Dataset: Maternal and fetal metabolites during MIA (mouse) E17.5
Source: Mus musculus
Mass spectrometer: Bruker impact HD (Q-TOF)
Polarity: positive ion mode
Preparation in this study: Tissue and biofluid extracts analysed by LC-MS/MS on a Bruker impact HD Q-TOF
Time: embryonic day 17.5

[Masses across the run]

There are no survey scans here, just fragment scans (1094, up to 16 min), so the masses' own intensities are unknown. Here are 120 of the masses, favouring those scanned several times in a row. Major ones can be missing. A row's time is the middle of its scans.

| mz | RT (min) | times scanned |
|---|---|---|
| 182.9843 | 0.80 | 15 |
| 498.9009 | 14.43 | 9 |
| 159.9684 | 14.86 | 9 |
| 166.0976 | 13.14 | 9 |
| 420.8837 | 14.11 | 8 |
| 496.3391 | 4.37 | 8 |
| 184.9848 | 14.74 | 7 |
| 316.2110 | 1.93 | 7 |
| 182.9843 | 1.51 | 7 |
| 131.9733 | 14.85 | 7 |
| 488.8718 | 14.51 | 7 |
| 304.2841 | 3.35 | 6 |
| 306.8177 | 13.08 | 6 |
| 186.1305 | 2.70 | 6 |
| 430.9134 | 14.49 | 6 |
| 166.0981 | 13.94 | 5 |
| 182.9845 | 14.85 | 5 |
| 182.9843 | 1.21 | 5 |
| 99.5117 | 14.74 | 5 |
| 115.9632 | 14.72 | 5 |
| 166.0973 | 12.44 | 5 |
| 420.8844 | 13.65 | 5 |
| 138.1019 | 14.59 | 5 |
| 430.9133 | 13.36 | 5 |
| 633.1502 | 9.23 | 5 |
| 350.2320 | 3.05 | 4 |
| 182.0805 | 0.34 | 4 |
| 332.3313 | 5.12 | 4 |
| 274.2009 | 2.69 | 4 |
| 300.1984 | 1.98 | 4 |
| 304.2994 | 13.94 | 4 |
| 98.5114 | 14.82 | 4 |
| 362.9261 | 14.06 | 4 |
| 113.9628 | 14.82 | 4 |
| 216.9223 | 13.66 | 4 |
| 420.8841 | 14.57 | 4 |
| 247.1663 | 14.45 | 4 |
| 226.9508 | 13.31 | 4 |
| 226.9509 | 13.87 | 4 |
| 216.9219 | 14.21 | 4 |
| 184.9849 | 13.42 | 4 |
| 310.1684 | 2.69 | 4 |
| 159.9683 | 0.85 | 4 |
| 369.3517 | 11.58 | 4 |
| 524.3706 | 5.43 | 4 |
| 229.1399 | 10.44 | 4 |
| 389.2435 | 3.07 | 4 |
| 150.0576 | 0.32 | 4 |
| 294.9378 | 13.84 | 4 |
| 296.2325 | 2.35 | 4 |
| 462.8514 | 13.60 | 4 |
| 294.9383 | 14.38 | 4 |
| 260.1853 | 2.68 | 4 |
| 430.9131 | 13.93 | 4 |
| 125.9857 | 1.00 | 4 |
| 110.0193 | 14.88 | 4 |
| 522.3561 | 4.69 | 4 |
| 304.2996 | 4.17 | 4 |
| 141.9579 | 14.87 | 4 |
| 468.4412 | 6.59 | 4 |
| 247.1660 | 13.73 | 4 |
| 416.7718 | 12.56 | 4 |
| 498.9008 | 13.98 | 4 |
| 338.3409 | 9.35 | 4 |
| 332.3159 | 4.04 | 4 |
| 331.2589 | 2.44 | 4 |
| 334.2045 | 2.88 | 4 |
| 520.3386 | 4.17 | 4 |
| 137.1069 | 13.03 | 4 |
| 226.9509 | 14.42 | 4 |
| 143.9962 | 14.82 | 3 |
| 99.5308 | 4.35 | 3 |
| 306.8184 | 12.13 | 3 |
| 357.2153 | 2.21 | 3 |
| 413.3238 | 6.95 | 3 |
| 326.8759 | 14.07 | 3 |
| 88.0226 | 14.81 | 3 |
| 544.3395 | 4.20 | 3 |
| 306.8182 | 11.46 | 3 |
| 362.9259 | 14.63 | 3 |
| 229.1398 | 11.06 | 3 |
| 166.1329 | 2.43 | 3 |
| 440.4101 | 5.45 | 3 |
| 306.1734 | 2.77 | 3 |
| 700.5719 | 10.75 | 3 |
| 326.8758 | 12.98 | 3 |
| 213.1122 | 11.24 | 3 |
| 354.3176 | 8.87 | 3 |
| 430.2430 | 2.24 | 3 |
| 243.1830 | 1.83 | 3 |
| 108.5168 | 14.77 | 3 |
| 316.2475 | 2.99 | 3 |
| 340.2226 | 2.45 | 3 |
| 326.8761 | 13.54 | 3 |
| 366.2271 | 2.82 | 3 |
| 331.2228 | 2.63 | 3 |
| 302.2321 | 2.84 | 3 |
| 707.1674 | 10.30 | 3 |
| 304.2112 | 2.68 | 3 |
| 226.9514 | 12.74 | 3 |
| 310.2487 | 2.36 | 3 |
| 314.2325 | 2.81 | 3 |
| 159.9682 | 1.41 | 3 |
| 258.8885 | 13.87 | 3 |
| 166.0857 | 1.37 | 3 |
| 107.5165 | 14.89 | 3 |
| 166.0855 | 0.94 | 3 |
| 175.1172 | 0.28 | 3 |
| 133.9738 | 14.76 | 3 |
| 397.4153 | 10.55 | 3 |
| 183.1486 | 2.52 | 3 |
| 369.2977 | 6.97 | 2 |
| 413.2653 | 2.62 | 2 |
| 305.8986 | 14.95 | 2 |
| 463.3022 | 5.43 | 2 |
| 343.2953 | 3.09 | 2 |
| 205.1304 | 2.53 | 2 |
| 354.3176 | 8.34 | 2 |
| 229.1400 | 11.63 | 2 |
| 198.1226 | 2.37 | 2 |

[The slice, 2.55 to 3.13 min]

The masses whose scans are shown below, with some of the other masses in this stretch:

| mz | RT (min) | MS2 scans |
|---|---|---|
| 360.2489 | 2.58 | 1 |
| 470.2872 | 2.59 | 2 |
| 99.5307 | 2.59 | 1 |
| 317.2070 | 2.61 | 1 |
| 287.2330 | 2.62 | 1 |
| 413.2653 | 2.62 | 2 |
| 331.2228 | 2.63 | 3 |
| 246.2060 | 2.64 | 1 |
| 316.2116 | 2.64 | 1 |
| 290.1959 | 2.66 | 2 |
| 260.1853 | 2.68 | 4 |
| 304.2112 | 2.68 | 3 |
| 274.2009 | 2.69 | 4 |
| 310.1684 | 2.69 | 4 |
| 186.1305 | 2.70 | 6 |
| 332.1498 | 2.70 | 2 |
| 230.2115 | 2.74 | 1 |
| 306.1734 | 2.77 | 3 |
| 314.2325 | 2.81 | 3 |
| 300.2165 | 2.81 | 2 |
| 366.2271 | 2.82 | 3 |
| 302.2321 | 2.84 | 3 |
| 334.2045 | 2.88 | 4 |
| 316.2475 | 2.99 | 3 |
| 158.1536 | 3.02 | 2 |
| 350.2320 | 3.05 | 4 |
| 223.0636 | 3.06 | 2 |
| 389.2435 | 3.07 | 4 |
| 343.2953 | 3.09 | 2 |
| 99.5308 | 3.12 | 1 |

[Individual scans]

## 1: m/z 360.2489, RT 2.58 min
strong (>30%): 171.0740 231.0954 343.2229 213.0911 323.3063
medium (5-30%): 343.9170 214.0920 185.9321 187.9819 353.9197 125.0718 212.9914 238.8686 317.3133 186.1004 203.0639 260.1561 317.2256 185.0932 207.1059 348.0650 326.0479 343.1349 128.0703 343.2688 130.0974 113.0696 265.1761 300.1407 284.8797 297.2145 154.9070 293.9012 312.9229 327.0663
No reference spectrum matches. No formula scored well. Precursor loses NH3 to 343.2229.

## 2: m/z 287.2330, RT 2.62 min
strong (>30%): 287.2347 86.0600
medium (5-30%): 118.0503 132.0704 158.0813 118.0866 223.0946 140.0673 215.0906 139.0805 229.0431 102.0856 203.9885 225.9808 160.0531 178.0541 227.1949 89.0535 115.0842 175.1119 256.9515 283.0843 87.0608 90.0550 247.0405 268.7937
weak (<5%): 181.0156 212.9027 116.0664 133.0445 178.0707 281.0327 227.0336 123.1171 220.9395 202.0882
Tentative composition C15H31N2O3+. Another ion of the same compound would help confirm this.

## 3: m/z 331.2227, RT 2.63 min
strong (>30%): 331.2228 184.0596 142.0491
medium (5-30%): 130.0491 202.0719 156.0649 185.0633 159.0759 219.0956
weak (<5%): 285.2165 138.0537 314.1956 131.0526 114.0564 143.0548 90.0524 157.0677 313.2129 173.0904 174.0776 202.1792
Likely formula C16H30N2O5 ([M+H]+, ion C16H31N2O5+). Class: Carboxylic acids and derivatives.
Peak assignments:
331.2228 = precursor
314.1956 = C16H28NO5+ loss of NH3
285.2165 = C15H29N2O3+ loss of CH2O2
202.0719 = C8H12NO5+
159.0759 = C6H11N2O3+
156.0649 = C7H10NO3+
142.0491 = C6H8NO3+
138.0537 = C7H8NO2+
130.0491 = C5H8NO3+
Possible structures for C16H30N2O5 [M+H]+ (probability):
CCCCC(CC)COC(=O)CCNC(CCC(N)=O)C(=O)O (in silico) 10%
CCCCCCCCOC(=O)CCNC(CCC(N)=O)C(=O)O (in silico) 3%
other 87%

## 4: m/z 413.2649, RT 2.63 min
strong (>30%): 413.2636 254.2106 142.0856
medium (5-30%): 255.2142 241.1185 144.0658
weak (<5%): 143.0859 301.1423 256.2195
Tentative composition C24H38NaO4+. Another ion of the same compound would help confirm this. Much of the strong signal is not assigned to this ion.

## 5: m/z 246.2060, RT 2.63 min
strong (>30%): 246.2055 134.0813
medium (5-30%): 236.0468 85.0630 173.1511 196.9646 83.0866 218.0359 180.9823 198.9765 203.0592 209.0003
Likely formula C13H27NO3 ([M+H]+, ion C13H28NO3+).

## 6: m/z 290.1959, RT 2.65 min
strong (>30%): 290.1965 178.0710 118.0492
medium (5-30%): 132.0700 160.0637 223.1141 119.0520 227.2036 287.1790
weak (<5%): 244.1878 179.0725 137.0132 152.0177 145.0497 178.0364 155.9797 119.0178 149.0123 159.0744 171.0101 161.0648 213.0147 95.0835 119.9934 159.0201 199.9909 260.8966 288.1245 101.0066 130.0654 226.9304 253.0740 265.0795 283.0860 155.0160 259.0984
Tentative composition C14H28NO5+. This scan alone may not settle the call.
Peak assignments:
290.1965 = precursor
178.0710 = C6H12NO5+
145.0497 = C6H9O4+
119.9934 = C2H2NO5+
118.0492 = C4H8NO3+

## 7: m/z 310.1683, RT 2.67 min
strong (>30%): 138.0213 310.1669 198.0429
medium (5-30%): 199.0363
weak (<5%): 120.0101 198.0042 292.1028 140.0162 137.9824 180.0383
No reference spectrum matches. Ranked ion formulas (unconfirmed): C13H28NO5S+, score 0.62. Top candidate: [M+H]+ of C13H27NO5S. If C13H28NO5S+: peaks explained: 198.0429 C5H12NO5S+, 138.0213 C3H8NO3S+.

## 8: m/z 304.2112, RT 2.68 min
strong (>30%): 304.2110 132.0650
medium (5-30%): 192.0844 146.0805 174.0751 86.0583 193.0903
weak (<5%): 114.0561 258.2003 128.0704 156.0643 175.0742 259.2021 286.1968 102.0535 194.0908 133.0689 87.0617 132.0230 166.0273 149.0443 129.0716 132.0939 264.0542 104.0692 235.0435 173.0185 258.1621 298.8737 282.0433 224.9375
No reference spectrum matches. No formula scored well.

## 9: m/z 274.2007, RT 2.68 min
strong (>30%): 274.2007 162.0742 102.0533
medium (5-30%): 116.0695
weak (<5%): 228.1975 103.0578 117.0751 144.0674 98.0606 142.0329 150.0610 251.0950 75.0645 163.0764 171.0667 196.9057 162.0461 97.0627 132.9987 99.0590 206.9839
Tentative composition C14H28NO4+. This scan alone may not settle the call.

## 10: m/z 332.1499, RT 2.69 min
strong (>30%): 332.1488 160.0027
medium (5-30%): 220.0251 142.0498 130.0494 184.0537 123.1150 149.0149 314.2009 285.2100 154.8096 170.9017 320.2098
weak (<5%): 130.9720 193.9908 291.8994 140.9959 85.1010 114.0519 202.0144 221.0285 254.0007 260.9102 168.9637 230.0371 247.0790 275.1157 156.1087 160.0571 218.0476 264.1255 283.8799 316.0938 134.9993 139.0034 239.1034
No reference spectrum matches. No formula scored well.

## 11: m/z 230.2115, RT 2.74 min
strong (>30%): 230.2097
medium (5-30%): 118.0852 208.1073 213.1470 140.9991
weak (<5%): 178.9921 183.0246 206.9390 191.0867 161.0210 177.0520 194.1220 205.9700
Likely formula C13H27NO2 ([M+H]+, ion C13H28NO2+).

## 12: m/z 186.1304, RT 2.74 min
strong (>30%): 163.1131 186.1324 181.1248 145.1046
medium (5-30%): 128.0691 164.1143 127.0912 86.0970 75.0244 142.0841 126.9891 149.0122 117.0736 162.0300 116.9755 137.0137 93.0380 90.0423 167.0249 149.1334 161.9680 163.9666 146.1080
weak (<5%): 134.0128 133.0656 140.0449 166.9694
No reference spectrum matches. No formula scored well.

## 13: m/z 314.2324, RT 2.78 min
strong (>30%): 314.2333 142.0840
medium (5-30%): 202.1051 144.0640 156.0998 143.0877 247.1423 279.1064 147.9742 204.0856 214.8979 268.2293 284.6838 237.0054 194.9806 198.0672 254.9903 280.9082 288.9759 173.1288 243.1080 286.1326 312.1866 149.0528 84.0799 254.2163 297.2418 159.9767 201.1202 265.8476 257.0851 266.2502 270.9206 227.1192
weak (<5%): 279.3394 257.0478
Tentative composition C17H32NO4+. This scan alone may not settle the call. Much of the strong signal is not assigned to this ion.

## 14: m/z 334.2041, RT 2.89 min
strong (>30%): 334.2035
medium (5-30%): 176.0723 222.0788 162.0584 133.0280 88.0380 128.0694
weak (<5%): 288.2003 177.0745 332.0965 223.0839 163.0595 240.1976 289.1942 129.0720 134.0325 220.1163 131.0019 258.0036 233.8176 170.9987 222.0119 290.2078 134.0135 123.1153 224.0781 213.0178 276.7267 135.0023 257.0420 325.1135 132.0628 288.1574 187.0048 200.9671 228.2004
Likely formula C16H31NO4S ([M+H]+, ion C16H32NO4S+). Class: Carboxylic acids and derivatives.
Peak assignments:
334.2035 = precursor
288.2003 = C15H30NO2S+ loss of CH2O2
240.1976 = C14H26NO2+ loss of C2H6O2S
222.0788 = C8H16NO4S+
220.1163 = C13H18NS+
162.0584 = C6H12NO2S+
133.0280 = C8H5O2+
128.0694 = C6H10NO2+
88.0380 = C3H6NO2+

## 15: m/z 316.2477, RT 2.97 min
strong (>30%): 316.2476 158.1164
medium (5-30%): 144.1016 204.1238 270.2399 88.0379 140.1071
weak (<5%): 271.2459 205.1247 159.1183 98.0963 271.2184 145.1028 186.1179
Composition C17H34NO4+; not identified further. This scan alone may not settle the call.
Peak assignments:
316.2476 = precursor
204.1238 = C9H18NO4+
158.1164 = C8H16NO2+
144.1016 = C7H14NO2+
140.1071 = C8H14NO+
98.0963 = C6H12N+

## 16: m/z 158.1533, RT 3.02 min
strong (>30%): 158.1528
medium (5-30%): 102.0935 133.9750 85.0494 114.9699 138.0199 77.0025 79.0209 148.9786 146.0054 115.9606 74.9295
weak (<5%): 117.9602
Tentative composition C9H20NO+. This scan alone may not settle the call.

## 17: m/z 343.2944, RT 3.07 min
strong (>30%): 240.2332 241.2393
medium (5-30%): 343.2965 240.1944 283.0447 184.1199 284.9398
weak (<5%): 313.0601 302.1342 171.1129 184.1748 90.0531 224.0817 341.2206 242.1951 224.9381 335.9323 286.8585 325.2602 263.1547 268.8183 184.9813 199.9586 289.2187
Tentative composition C19H39N2O3+.
Peak assignments:
343.2965 = precursor
240.2332 = C15H30NO+
240.1944 = C14H26NO2+

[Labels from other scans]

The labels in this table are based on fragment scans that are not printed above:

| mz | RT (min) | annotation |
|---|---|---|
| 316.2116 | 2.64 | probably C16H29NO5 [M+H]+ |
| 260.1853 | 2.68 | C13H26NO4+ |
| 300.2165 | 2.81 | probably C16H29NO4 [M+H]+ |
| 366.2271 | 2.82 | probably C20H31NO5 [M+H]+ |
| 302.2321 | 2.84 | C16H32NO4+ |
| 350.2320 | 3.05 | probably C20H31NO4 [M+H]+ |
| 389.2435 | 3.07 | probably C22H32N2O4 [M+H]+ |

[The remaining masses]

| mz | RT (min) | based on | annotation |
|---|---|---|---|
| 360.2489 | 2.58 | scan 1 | unknown |
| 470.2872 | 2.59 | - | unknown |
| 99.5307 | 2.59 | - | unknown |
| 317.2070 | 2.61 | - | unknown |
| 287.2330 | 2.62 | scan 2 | tentatively C15H31N2O3+ |
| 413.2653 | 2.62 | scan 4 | tentatively C24H38NaO4+ (the spectrum may be mixed) |
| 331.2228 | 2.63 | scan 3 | probably C16H30N2O5 [M+H]+ |
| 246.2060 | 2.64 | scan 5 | probably C13H27NO3 [M+H]+ |
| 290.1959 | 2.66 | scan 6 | tentatively C14H28NO5+ |
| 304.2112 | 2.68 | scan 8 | unknown |
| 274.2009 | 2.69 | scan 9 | tentatively C14H28NO4+ |
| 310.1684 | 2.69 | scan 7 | unknown |
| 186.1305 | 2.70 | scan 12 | unknown |
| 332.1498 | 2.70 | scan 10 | unknown |
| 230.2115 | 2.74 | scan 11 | probably C13H27NO2 [M+H]+ |
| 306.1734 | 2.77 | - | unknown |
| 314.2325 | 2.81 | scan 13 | tentatively C17H32NO4+ (the spectrum may be mixed) |
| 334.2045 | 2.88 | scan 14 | probably C16H31NO4S [M+H]+ |
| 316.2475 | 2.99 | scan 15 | probably C17H34NO4+ |
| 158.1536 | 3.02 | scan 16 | tentatively C9H20NO+ |
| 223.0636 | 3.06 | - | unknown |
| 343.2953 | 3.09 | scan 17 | tentatively C19H39N2O3+ |
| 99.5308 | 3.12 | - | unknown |